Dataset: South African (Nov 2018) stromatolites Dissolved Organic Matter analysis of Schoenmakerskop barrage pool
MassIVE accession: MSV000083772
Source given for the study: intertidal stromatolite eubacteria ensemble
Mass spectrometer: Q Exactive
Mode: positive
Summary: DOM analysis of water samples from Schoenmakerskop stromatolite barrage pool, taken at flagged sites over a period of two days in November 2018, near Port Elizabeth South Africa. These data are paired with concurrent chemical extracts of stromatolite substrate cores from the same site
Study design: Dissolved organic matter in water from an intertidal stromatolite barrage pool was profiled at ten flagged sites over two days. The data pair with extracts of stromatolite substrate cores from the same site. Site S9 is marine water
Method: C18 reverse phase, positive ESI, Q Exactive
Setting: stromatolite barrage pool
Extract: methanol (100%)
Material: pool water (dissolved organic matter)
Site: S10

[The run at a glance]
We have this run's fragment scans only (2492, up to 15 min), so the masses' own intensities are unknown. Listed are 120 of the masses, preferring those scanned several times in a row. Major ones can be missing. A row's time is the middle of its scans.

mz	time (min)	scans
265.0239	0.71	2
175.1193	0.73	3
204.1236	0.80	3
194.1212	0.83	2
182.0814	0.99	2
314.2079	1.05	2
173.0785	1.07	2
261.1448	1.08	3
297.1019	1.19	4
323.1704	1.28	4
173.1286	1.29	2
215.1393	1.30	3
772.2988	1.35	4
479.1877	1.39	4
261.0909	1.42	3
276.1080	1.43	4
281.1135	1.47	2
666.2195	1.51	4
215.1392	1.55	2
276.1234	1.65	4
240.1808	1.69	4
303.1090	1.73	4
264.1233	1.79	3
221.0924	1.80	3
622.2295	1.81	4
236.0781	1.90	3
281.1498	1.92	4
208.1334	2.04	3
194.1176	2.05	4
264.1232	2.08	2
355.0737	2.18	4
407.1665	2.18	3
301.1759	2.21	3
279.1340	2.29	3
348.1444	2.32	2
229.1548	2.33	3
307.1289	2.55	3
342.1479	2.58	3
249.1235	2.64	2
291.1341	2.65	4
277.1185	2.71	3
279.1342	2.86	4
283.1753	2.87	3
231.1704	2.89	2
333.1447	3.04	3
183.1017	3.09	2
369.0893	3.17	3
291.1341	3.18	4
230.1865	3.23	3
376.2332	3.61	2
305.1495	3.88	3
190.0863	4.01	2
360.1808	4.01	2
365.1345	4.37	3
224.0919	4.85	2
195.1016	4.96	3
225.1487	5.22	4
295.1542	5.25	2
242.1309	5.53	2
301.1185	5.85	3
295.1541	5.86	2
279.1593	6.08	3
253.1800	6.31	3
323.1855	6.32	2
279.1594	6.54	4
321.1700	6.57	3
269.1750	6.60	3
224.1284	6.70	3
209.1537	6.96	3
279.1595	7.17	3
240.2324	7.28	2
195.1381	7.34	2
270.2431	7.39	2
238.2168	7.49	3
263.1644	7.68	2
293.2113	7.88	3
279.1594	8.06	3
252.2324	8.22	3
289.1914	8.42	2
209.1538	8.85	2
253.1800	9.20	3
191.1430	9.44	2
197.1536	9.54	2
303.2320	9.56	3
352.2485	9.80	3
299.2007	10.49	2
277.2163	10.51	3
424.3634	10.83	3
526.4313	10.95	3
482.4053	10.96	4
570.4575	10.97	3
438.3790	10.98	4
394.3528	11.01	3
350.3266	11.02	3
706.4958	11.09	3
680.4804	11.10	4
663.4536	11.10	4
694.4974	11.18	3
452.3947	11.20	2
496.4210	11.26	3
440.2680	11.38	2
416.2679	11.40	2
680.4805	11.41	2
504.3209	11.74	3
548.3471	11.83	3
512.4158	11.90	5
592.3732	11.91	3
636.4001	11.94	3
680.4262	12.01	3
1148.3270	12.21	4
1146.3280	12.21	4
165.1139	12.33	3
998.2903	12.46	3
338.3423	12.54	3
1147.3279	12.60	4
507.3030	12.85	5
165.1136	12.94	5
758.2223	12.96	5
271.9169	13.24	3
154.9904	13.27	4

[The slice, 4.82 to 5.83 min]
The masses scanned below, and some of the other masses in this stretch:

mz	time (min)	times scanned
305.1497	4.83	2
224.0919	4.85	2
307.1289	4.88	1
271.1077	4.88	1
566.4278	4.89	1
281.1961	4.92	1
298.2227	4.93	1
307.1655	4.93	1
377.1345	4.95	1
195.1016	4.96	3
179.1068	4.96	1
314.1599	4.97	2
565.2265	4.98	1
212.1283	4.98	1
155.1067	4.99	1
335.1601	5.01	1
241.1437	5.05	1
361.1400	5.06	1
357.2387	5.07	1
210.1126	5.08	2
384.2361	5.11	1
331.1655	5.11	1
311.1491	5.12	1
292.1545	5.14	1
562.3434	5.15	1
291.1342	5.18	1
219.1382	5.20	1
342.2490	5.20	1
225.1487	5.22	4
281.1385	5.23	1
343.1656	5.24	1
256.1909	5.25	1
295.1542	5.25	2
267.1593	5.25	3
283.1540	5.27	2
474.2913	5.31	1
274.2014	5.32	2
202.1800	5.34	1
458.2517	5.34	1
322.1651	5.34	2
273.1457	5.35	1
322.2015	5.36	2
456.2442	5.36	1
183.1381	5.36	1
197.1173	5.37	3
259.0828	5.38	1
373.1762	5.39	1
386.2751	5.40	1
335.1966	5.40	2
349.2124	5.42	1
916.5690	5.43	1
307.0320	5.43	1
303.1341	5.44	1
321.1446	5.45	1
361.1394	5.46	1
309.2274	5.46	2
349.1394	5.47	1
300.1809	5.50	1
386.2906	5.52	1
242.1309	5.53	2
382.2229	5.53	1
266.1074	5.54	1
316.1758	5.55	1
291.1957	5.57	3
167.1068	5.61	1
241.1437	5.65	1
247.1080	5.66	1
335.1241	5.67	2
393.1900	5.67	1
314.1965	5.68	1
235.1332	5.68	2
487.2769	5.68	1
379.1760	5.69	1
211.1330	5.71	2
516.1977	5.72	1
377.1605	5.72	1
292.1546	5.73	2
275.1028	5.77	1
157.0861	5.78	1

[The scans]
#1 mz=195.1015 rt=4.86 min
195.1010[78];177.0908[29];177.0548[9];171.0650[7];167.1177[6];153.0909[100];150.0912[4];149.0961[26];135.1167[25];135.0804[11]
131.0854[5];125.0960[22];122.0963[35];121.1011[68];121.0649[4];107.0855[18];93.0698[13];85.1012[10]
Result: Ion formula C11H15O3+; adduct and structure open.
Peaks:
  195.1010 C11H15O3+ precursor
  177.0908 C11H13O2+ loss of H2O
  153.0909 C9H13O2+ loss of C2H2O
  149.0961 C10H13O+ loss of CH2O2
  135.0804 C9H11O+ loss of C2H4O2
  131.0854 C10H11+ loss of CH2O2 + H2O
  125.0960 C8H13O+ loss of C3H2O2
  107.0855 C8H11+ loss of C3H4O3
  93.0698 C7H9+ loss of C4H6O3

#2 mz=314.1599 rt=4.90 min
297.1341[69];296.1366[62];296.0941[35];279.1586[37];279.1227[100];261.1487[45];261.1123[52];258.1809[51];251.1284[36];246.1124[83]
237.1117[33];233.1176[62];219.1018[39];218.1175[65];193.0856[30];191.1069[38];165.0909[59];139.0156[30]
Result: Ion formula probably C15H24NO6+.
Peaks:
  297.1341 C15H21O6+ loss of NH3
  279.1227 C15H19O5+ loss of H2O + NH3
  261.1123 C15H17O4+ loss of 2 H2O + NH3
  251.1284 C14H19O4+ loss of CH5NO2
  246.1124 C14H16NO3+
  237.1117 C13H17O4+ loss of C2H7NO2
  233.1176 C14H17O3+
  219.1018 C13H15O3+
  218.1175 C13H16NO2+
  193.0856 C11H13O3+ loss of C4H11NO3
  191.1069 C12H15O2+ loss of C3H9NO4
  165.0909 C10H13O2+ loss of C5H11NO4

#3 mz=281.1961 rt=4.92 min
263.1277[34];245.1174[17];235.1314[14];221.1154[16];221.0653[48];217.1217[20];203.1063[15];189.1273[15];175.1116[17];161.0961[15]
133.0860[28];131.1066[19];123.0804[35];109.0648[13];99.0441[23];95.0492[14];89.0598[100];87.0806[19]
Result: Ion C13H29O6+, likely [M+H]+ of C13H28O6; structure open.
Peaks:
  131.1066 C7H15O2+ loss of C6H14O4
  123.0804 C8H11O+
  109.0648 C7H9O+
  99.0441 C5H7O2+
  95.0492 C6H7O+
  89.0598 C4H9O2+ loss of C9H20O4
  87.0806 C5H11O+ loss of C8H18O5
Possible structures for C13H28O6 [M+H]+ (probability):
  2-[2-[2-[2-(2-propoxyethoxy)ethoxy]ethoxy]ethoxy]ethanol, CCCOCCOCCOCCOCCOCCO (0.21)
  other (0.79)

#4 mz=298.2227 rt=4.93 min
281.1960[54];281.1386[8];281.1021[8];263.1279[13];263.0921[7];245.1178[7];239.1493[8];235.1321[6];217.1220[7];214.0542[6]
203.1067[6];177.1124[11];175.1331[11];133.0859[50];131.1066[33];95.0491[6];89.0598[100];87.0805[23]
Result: Appears at about the same time as scan 3, and the two masses fit one molecule, C13H28O6, as [M+H]+ there and [M+NH4]+ here. So this ion is probably C13H32NO6+.
Peaks:
  281.1960 C13H29O6+ loss of NH3
  239.1493 C10H23O6+ loss of C3H9N
  131.1066 C7H15O2+
  95.0491 C6H7O+
  89.0598 C4H9O2+
  87.0805 C5H11O+
Possible structures for C13H28O6 [M+NH4]+ (probability):
  2-[2-[2-[2-(2-propoxyethoxy)ethoxy]ethoxy]ethoxy]ethanol, CCCOCCOCCOCCOCCOCCO (0.46)
  other (0.54)

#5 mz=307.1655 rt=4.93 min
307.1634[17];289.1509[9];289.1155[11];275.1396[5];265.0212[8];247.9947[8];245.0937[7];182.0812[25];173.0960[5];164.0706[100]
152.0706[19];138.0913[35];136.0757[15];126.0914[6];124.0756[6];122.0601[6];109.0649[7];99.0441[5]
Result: Ion formula probably C16H23N2O4+.
Peaks:
  307.1634 C16H23N2O4+ precursor
  275.1396 C15H19N2O3+ loss of CH4O
  182.0812 C9H12NO3+ loss of C7H11NO
  173.0960 C12H13O+ loss of C4H10N2O3
  164.0706 C9H10NO2+ loss of C7H13NO2
  152.0706 C8H10NO2+ loss of C8H13NO2
  138.0913 C8H12NO+ loss of C8H11NO3
  136.0757 C8H10NO+ loss of C8H13NO3
  126.0914 C7H12NO+ loss of C9H11NO3
  124.0756 C7H10NO+ loss of C9H13NO3
  122.0601 C7H8NO+ loss of C9H15NO3
  109.0649 C7H9O+ loss of C9H14N2O3
  99.0441 C5H7O2+

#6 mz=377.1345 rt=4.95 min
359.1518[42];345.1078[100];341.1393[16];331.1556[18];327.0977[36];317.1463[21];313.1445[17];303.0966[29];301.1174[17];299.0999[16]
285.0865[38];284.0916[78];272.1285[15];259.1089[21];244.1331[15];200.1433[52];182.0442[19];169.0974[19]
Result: Ion C18H21N2O7+, likely [M+H]+ of C18H20N2O7; structure open.
Peaks:
  345.1078 C17H17N2O6+ loss of CH4O
  327.0977 C17H15N2O5+
  303.0966 C15H15N2O5+ loss of C3H6O2
  301.1174 C16H17N2O4+ loss of C2H4O3
  299.0999 C13H17NO7+•
  285.0865 C15H13N2O4+ loss of C3H8O3
  284.0916 C16H14NO4+ loss of C2H7NO3
  272.1285 C16H18NO3+ loss of C2H3NO4
  244.1331 C15H18NO2+ loss of C3H3NO5
  200.1433 C14H18N+ loss of C4H3NO7
  182.0442 C8H8NO4+ loss of C10H13NO3
  169.0974 C8H13N2O2+
Possible structures for C18H20N2O7 [M+H]+ (probability):
  COC(=O)C1=C(C)NC(C)=C(C(=O)OC)C1c1ccc(OC)c([N+](=O)[O-])c1 (0.10)
  other (0.90)

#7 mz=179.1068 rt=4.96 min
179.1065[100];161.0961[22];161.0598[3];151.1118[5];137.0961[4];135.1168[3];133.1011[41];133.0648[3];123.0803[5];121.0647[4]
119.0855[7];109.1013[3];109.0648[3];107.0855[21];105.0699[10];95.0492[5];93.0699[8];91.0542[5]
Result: Ion formula C11H15O2+; adduct and structure open.
Peaks:
  179.1065 C11H15O2+ precursor
  161.0961 C11H13O+ loss of H2O
  151.1118 C10H15O+ loss of CO
  137.0961 C9H13O+ loss of C2H2O
  135.1168 C10H15+ loss of CO2
  133.0648 C9H9O+ loss of C2H6O
  123.0803 C8H11O+ loss of C3H4O
  121.0647 C8H9O+ loss of C3H6O
  119.0855 C9H11+ loss of C2H4O2
  109.1013 C8H13+ loss of C3H2O2
  109.0648 C7H9O+ loss of C4H6O
  107.0855 C8H11+ loss of C3H4O2
  105.0699 C8H9+ loss of C3H6O2
  95.0492 C6H7O+ loss of C5H8O
  93.0699 C7H9+ loss of C4H6O2
  91.0542 C7H7+ loss of C4H8O2

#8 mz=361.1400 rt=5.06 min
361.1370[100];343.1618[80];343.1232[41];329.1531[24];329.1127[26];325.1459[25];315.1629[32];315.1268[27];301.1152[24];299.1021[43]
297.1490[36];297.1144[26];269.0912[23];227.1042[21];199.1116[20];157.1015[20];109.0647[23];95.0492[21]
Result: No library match. No formula scored well. Neutral losses: CH4O to 329.1127. Fragments with one fitting formula: 157.1015 C12H13+, 109.0647 C7H9O+, 95.0492 C6H7O+.

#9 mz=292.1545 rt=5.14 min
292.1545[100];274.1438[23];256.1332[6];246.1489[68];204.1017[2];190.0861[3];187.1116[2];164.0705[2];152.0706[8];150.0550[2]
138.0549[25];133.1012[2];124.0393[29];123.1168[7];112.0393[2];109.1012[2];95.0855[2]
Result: Ion C16H22NO4+, likely [M+H]+ of C16H21NO4; structure open.
Peaks:
  292.1545 C16H22NO4+ precursor
  274.1438 C16H20NO3+ loss of H2O
  256.1332 C16H18NO2+ loss of 2 H2O
  246.1489 C15H20NO2+ loss of CH2O2
  152.0706 C8H10NO2+ loss of C8H12O2
  138.0549 C7H8NO2+ loss of C9H14O2
  124.0393 C6H6NO2+ loss of C10H16O2
  123.1168 C9H15+ loss of C7H7NO4

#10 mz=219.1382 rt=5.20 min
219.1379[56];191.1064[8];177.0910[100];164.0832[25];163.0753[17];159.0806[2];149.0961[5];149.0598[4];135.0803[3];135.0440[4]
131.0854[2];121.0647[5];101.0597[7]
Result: Ion formula C14H19O2+; adduct and structure open.
Peaks:
  219.1379 C14H19O2+ precursor
  191.1064 C12H15O2+ loss of C2H4
  177.0910 C11H13O2+ loss of C3H6
  164.0832 C10H12O2+•
  163.0753 C10H11O2+ loss of C4H8
  149.0961 C10H13O+ loss of C4H6O
  121.0647 C8H9O+ loss of C6H10O
  101.0597 C5H9O2+ loss of C9H10

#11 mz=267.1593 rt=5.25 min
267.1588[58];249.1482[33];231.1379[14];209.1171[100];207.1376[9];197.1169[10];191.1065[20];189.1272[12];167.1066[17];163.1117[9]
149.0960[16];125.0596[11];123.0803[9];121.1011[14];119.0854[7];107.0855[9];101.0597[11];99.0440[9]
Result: Ion formula C15H23O4+; adduct and structure open.
Peaks:
  267.1588 C15H23O4+ precursor
  249.1482 C15H21O3+ loss of H2O
  231.1379 C15H19O2+ loss of 2 H2O
  209.1171 C12H17O3+ loss of C3H6O
  207.1376 C13H19O2+ loss of C2H4O2
  197.1169 C11H17O3+ loss of C4H6O
  191.1065 C12H15O2+ loss of C3H8O2
  189.1272 C13H17O+ loss of C2H6O3
  167.1066 C10H15O2+ loss of C5H8O2
  163.1117 C11H15O+ loss of C4H8O3
  149.0960 C10H13O+ loss of C5H10O3
  125.0596 C7H9O2+ loss of C8H14O2
  123.0803 C8H11O+ loss of C7H12O3
  119.0854 C9H11+ loss of C6H12O4
  107.0855 C8H11+ loss of C7H12O4
  101.0597 C5H9O2+ loss of C10H14O2
  99.0440 C5H7O2+ loss of C10H16O2

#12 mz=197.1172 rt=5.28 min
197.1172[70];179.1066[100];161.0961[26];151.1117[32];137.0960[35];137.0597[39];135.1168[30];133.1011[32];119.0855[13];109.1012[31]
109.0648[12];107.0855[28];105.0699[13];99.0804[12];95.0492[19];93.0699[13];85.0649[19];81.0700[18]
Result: Ion C11H17O3+, likely [M+H]+ of C11H16O3; structure open.
Peaks:
  197.1172 C11H17O3+ precursor
  179.1066 C11H15O2+ loss of H2O
  161.0961 C11H13O+ loss of 2 H2O
  151.1117 C10H15O+ loss of CH2O2
  137.0960 C9H13O+ loss of C2H4O2
  137.0597 C8H9O2+ loss of C3H8O
  135.1168 C10H15+ loss of CH2O3
  119.0855 C9H11+ loss of C2H6O3
  109.1012 C8H13+ loss of C3H4O3
  109.0648 C7H9O+ loss of C4H8O2
  107.0855 C8H11+ loss of C3H6O3
  105.0699 C8H9+ loss of C3H8O3
  99.0804 C6H11O+ loss of C5H6O2
  95.0492 C6H7O+ loss of C5H10O2
  93.0699 C7H9+ loss of C4H8O3
  85.0649 C5H9O+ loss of C6H8O2
  81.0700 C6H9+ loss of C5H8O3
Possible structures for C11H16O3 [M+H]+ (probability):
  Loliolide, CC1(C)CC(O)CC2(C)OC(=O)C=C12 (0.29)
  other (0.71)

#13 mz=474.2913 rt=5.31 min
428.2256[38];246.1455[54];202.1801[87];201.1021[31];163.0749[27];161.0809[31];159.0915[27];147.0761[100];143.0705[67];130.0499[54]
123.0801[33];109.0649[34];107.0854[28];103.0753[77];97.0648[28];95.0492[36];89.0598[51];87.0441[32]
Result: Ion formula C20H44NO11+; adduct and structure open. This scan alone may not settle the call.
Peaks:
  202.1801 C11H24NO2+
  163.0749 C10H11O2+
  161.0809 C7H13O4+
  143.0705 C7H11O3+
  123.0801 C8H11O+
  109.0649 C7H9O+
  107.0854 C8H11+
  103.0753 C5H11O2+
  97.0648 C6H9O+
  95.0492 C6H7O+
  89.0598 C4H9O2+
  87.0441 C4H7O2+

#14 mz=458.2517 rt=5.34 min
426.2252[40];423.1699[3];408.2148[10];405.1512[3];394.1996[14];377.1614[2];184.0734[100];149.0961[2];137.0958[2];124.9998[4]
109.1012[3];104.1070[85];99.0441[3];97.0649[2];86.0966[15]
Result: Ion formula probably C19H41NO9P+.
Peaks:
  426.2252 C18H37NO8P+ loss of CH4O
  408.2148 C18H35NO7P+
  394.1996 C17H33NO7P+
  184.0734 C5H15NO4P+
  124.9998 C2H6O4P+
  104.1070 C5H14NO+
  86.0966 C5H12N+

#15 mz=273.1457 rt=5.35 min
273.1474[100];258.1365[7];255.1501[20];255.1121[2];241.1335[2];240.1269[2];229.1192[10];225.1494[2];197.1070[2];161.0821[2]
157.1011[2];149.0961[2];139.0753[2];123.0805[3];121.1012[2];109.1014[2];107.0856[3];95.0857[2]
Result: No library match. No formula scored well. Fragments with one fitting formula: 161.0821 C8H9N4+, 149.0961 C10H13O+, 123.0805 C8H11O+, 109.1014 C8H13+, 107.0856 C8H11+, 95.0857 C7H11+.

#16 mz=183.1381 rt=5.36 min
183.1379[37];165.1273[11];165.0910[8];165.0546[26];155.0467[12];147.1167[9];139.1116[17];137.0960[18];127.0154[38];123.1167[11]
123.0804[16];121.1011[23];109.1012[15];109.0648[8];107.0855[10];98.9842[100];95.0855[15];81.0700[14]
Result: Ion formula C11H19O2+; adduct and structure open.

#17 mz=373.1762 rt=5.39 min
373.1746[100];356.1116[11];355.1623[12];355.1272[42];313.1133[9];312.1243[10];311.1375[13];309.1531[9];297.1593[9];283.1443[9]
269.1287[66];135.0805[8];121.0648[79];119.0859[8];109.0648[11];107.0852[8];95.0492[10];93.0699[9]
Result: Ion formula probably C20H25N2O5+. This scan alone may not settle the call.
Peaks:
  373.1746 C20H25N2O5+ precursor
  297.1593 C18H21N2O2+ loss of C2H4O3
  283.1443 C17H19N2O2+ loss of C3H6O3
  269.1287 C16H17N2O2+ loss of C4H8O3
  135.0805 C9H11O+
  121.0648 C8H9O+
  119.0859 C9H11+
  109.0648 C7H9O+
  107.0852 C8H11+
  95.0492 C6H7O+
  93.0699 C7H9+

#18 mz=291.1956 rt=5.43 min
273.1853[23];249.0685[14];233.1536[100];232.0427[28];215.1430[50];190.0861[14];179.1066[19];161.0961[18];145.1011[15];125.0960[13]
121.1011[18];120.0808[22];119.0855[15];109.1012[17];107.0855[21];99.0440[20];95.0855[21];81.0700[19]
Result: The ion is best explained as C18H27O3+.
Peaks:
  273.1853 C18H25O2+ loss of H2O
  233.1536 C15H21O2+ loss of C3H6O
  215.1430 C15H19O+ loss of C3H8O2
  179.1066 C11H15O2+ loss of C7H12O
  161.0961 C11H13O+ loss of C7H14O2
  145.1011 C11H13+ loss of C7H14O3
  125.0960 C8H13O+ loss of C10H14O2
  119.0855 C9H11+ loss of C9H16O3
  109.1012 C8H13+ loss of C10H14O3
  107.0855 C8H11+ loss of C10H16O3
  99.0440 C5H7O2+ loss of C13H20O
  95.0855 C7H11+ loss of C11H16O3
  81.0700 C6H9+

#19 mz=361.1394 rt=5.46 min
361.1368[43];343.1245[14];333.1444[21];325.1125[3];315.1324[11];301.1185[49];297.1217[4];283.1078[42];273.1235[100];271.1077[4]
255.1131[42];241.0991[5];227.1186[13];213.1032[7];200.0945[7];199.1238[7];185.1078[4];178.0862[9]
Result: Ion C18H21N2O6+, likely [M+H]+ of C18H20N2O6; structure open.
Peaks:
  361.1368 C18H21N2O6+ precursor
  333.1444 C17H21N2O5+ loss of CO
  301.1185 C16H17N2O4+ loss of C2H4O2
  283.1078 C16H15N2O3+ loss of C2H6O3
  273.1235 C15H17N2O3+ loss of C3H4O3
  255.1131 C15H15N2O2+ loss of C3H6O4
  227.1186 C14H15N2O+ loss of C4H6O5
  199.1238 C13H15N2+ loss of C5H6O6
  185.1078 C12H13N2+ loss of C6H8O6
  178.0862 C10H12NO2+ loss of C8H9NO4
Possible structures for C18H20N2O6 [M+H]+ (probability):
  CC1=C(CCC(=O)O)C(=Cc2[nH]c(C=O)c(C)c2CCC(=O)O)NC1=O (in silico) (0.09)
  Cc1c(-c2[nH]c(C=O)c(CCC(=O)O)c2C)[nH]c(C=O)c1CCC(=O)O (in silico) (0.03)
  Cc1c(C=O)[nH]c(-c2[nH]c(C=O)c(C)c2CCC(=O)O)c1CCC(=O)O (in silico) (0.03)
  other (0.85)

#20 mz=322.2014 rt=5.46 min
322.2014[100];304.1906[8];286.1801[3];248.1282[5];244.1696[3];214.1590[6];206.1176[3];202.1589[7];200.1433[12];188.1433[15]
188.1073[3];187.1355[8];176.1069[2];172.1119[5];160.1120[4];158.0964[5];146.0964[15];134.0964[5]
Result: Ion formula C18H28NO4+; adduct and structure open.
Peaks:
  322.2014 C18H28NO4+ precursor
  304.1906 C18H26NO3+ loss of H2O
  286.1801 C18H24NO2+ loss of 2 H2O
  248.1282 C14H18NO3+ loss of C4H10O
  244.1696 C16H22NO+ loss of C2H6O3
  214.1590 C15H20N+ loss of C3H8O4
  206.1176 C12H16NO2+ loss of C6H12O2
  202.1589 C14H20N+ loss of C4H8O4
  200.1433 C14H18N+ loss of C4H10O4
  188.1433 C13H18N+ loss of C5H10O4
  188.1073 C12H14NO+ loss of C6H14O3
  187.1355 C13H17N+•
  176.1069 C11H14NO+ loss of C7H14O3
  172.1119 C12H14N+ loss of C6H14O4
  160.1120 C11H14N+ loss of C7H14O4
  158.0964 C11H12N+ loss of C7H16O4
  146.0964 C10H12N+ loss of C8H16O4
  134.0964 C9H12N+ loss of C9H16O4

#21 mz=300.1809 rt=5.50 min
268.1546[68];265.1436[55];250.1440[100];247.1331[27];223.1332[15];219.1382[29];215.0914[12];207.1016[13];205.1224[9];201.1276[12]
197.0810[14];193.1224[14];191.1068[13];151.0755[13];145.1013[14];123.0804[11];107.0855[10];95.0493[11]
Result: Ion formula C15H26NO5+; adduct and structure open.
Peaks:
  268.1546 C14H22NO4+ loss of CH4O
  265.1436 C15H21O4+ loss of H2O + NH3
  250.1440 C14H20NO3+
  247.1331 C15H19O3+ loss of 2 H2O + NH3
  223.1332 C13H19O3+ loss of C2H7NO2
  219.1382 C14H19O2+
  215.0914 C10H15O5+ loss of C5H11N
  207.1016 C12H15O3+
  205.1224 C13H17O2+
  201.1276 C14H17O+
  197.0810 C10H13O4+ loss of C5H13NO
  193.1224 C12H17O2+ loss of C3H9NO3
  191.1068 C12H15O2+
  151.0755 C9H11O2+ loss of C6H15NO3
  145.1013 C11H13+
  123.0804 C8H11O+ loss of C7H15NO4
  107.0855 C8H11+ loss of C7H15NO5
  95.0493 C6H7O+

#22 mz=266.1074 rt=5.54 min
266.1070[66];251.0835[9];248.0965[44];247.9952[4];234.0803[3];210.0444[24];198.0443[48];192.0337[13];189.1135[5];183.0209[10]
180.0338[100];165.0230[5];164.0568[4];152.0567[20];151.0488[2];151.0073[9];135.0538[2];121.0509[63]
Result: Ion C11H16N5OS+, likely [M+H]+ of C11H15N5OS; structure open. Class: Imidazopyrimidines.
Peaks:
  266.1070 C11H16N5OS+ precursor
  248.0965 C11H14N5S+ loss of H2O
  210.0444 C7H8N5OS+ loss of C4H8
  198.0443 C6H8N5OS+ loss of C5H8
  192.0337 C7H6N5S+ loss of C4H10O
  189.1135 C10H13N4+ loss of CH3NOS
  180.0338 C6H6N5S+ loss of C5H10O
  165.0230 C6H5N4S+ loss of C5H11NO
  152.0567 C5H6N5O+ loss of C6H10S
  151.0073 C5H3N4S+ loss of C6H13NO
  121.0509 C5H5N4+ loss of C6H11NOS
Possible structures for C11H15N5OS [M+H]+ (probability):
  CC(C)=CCNc1nc(S(C)=O)nc2nc[nH]c12 (in silico) (0.21)
  other (0.79)

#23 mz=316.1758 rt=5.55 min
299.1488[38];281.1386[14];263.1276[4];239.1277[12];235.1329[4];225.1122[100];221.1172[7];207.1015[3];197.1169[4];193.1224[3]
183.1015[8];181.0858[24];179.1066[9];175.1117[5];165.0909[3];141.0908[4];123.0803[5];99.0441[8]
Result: Ion C15H26NO6+, likely [M+NH4]+ of C15H22O6; structure open.
Peaks:
  299.1488 C15H23O6+ loss of NH3
  281.1386 C15H21O5+ loss of H2O + NH3
  263.1276 C15H19O4+ loss of 2 H2O + NH3
  239.1277 C13H19O4+ loss of C2H7NO2
  225.1122 C12H17O4+ loss of C3H9NO2
  221.1172 C13H17O3+
  183.1015 C10H15O3+ loss of C5H11NO3
  181.0858 C10H13O3+ loss of C5H13NO3
  179.1066 C11H15O2+ loss of C4H11NO4
  175.1117 C12H15O+
  123.0803 C8H11O+ loss of C7H15NO5
  99.0441 C5H7O2+

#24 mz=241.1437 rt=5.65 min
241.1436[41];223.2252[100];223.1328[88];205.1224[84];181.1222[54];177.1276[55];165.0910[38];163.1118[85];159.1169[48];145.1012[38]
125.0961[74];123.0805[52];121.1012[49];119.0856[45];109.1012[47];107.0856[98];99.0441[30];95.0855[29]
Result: Ion C13H21O4+, likely [M+H]+ of C13H20O4; structure open.
Peaks:
  241.1436 C13H21O4+ precursor
  223.1328 C13H19O3+ loss of H2O
  205.1224 C13H17O2+ loss of 2 H2O
  181.1222 C11H17O2+ loss of C2H4O2
  177.1276 C12H17O+ loss of CH2O2 + H2O
  165.0910 C10H13O2+ loss of C3H8O2
  163.1118 C11H15O+ loss of C2H6O3
  159.1169 C12H15+
  145.1012 C11H13+
  125.0961 C8H13O+ loss of C5H8O3
  123.0805 C8H11O+ loss of C5H10O3
  119.0856 C9H11+ loss of C4H10O4
  109.1012 C8H13+ loss of C5H8O4
  107.0856 C8H11+ loss of C5H10O4
  99.0441 C5H7O2+ loss of C8H14O2
  95.0855 C7H11+ loss of C6H10O4

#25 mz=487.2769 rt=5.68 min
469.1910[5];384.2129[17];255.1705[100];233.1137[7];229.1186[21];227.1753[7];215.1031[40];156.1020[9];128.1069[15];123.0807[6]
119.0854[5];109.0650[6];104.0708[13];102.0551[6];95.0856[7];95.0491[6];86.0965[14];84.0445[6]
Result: Ion formula probably C22H39N4O8+. Class: Carboxylic acids and derivatives.
Peaks:
  384.2129 C18H30N3O6+ loss of C4H9NO2
  255.1705 C13H23N2O3+
  233.1137 C9H17N2O5+
  229.1186 C10H17N2O4+
  227.1753 C12H23N2O2+
  215.1031 C9H15N2O4+
  156.1020 C8H14NO2+
  128.1069 C7H14NO+
  123.0807 C8H11O+
  119.0854 C9H11+
  109.0650 C7H9O+
  104.0708 C4H10NO2+
  102.0551 C4H8NO2+
  95.0856 C7H11+
  95.0491 C6H7O+
  86.0965 C5H12N+
  84.0445 C4H6NO+
Possible structures for C22H38N4O8 [M+H]+ (probability):
  CCC(NC(=O)C(CCC(=O)O)NC(=O)C(NC(=O)C(NC(C)=O)C(C)CC)C(C)C)C(=O)O (in silico) (0.10)
  other (0.90)

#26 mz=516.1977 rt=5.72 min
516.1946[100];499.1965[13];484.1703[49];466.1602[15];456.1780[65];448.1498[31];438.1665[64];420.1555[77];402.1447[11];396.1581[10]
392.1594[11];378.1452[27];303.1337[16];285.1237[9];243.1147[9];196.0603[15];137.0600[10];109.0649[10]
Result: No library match. Formula candidates: C25H30N3O9+, score 0.42. Neutral losses: CH4O to 484.1703. Fragments with one fitting formula: 137.0600 C8H9O2+, 109.0649 C7H9O+.

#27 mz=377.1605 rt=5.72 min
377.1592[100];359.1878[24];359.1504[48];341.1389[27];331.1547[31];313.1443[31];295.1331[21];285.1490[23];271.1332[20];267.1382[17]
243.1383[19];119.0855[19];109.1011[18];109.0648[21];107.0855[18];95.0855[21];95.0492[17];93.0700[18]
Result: Ion C20H25O7+, likely [M+H]+ of C20H24O7; structure open.
Peaks:
  377.1592 C20H25O7+ precursor
  341.1389 C20H21O5+ loss of 2 H2O
  331.1547 C19H23O5+ loss of CH2O2
  313.1443 C19H21O4+ loss of CH2O2 + H2O
  295.1331 C19H19O3+
  285.1490 C18H21O3+ loss of C2H4O4
  271.1332 C17H19O3+ loss of C3H6O4
  267.1382 C18H19O2+ loss of C2H6O5
  243.1383 C16H19O2+ loss of C4H6O5
  119.0855 C9H11+
  109.1011 C8H13+
  109.0648 C7H9O+
  107.0855 C8H11+
  95.0855 C7H11+
  95.0492 C6H7O+
  93.0700 C7H9+
Possible structures for C20H24O7 [M+H]+ (probability):
  Ailanthone, C=C1C(O)C2(O)OCC34C(CC5C(C)=CC(=O)C(O)C5(C)C23)OC(=O)CC14 (0.19)
  Shinjudilactone, CC1=CC(=O)C(O)C2(C)C1CC1OC(=O)CC3C(C)C4(O)C(=O)OCC13C42 (0.03)
  other (0.78)

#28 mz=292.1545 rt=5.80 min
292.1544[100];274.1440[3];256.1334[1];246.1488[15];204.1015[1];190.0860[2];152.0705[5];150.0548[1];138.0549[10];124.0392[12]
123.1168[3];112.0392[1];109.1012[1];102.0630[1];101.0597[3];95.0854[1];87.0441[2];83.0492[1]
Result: Ion C16H22NO4+, likely [M+H]+ of C16H21NO4; structure open.
Peaks:
  292.1544 C16H22NO4+ precursor
  274.1440 C16H20NO3+ loss of H2O
  256.1334 C16H18NO2+ loss of 2 H2O
  246.1488 C15H20NO2+ loss of CH2O2
  204.1015 C12H14NO2+ loss of C4H8O2
  190.0860 C11H12NO2+ loss of C5H10O2
  152.0705 C8H10NO2+ loss of C8H12O2
  150.0548 C8H8NO2+ loss of C8H14O2
  138.0549 C7H8NO2+ loss of C9H14O2
  124.0392 C6H6NO2+ loss of C10H16O2
  123.1168 C9H15+ loss of C7H7NO4
  112.0392 C5H6NO2+ loss of C11H16O2
  109.1012 C8H13+ loss of C8H9NO4
  101.0597 C5H9O2+ loss of C11H13NO2
  95.0854 C7H11+ loss of C9H11NO4
  87.0441 C4H7O2+
  83.0492 C5H7O+

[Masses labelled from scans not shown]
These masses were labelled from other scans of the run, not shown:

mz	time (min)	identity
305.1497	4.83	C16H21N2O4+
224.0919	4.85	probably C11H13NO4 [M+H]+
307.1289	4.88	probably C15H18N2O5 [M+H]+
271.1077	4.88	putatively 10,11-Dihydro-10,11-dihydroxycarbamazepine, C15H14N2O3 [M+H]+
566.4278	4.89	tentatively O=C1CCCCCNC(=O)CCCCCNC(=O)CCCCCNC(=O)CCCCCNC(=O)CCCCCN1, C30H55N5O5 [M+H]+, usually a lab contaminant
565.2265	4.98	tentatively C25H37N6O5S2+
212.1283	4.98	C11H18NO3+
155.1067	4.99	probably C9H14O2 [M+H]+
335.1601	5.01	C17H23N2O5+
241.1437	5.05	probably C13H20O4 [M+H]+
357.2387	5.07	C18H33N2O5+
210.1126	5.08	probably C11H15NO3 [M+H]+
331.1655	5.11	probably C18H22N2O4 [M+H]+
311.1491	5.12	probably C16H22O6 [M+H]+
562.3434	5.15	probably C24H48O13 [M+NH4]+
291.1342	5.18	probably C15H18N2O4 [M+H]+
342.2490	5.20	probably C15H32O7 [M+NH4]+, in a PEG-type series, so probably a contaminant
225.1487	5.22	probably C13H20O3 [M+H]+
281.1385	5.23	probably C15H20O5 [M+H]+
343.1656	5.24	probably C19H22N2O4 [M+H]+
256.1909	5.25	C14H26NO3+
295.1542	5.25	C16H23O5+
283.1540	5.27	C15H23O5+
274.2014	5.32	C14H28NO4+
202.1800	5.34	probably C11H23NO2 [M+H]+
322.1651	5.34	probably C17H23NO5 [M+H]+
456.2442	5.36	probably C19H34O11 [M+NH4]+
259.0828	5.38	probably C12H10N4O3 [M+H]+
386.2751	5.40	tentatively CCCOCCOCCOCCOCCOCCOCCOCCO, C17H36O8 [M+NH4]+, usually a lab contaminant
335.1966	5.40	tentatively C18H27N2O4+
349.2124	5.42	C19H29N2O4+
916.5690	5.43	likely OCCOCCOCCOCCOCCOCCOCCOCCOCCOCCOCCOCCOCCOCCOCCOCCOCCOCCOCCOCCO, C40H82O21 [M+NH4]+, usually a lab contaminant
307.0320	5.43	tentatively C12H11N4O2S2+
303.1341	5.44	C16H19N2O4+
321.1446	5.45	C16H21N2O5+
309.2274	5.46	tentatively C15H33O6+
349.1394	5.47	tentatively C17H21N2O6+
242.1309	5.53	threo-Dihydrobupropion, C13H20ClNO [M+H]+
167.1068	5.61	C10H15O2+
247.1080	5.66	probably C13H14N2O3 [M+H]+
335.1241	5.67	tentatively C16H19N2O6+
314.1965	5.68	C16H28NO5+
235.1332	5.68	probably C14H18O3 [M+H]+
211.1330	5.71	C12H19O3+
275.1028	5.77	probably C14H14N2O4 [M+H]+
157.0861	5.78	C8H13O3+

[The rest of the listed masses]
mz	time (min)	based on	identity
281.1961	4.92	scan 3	probably C13H28O6 [M+H]+
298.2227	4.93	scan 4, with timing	probably [M+NH4]+ of the molecule that gives 281.1961 (C13H28O6)
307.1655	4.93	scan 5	tentatively C16H23N2O4+
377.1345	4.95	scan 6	probably C18H20N2O7 [M+H]+
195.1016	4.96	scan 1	C11H15O3+
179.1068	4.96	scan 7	C11H15O2+
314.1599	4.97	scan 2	tentatively C15H24NO6+
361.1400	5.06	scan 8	unknown
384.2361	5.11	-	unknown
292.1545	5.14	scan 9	probably C16H21NO4 [M+H]+
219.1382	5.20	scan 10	C14H19O2+
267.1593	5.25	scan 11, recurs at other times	C15H23O4+ (perhaps background, or a peak's tail)
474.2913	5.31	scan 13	probably C20H44NO11+
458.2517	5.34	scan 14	tentatively C19H41NO9P+
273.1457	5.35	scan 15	unknown
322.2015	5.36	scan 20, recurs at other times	C18H28NO4+ (perhaps background, or a peak's tail)
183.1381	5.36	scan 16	probably C11H19O2+
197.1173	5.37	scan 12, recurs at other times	probably C11H16O3 [M+H]+ (perhaps background, or a peak's tail)
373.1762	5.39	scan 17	tentatively C20H25N2O5+
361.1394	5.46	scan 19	probably C18H20N2O6 [M+H]+
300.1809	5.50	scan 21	C15H26NO5+
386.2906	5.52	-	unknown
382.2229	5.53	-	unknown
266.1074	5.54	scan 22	probably C11H15N5OS [M+H]+
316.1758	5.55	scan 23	probably C15H22O6 [M+NH4]+
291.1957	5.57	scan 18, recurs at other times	C18H27O3+ (perhaps background, or a peak's tail)
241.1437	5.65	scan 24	probably C13H20O4 [M+H]+
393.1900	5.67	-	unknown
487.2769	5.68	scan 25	tentatively C22H39N4O8+
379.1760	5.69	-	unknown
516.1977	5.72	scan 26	unknown
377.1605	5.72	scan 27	probably C20H24O7 [M+H]+
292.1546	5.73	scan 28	probably C16H21NO4 [M+H]+

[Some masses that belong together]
- At 4.92 min, 2 masses probably come from one molecule, C13H28O6: 281.1961 [M+H]+ and 298.2227 [M+NH4]+.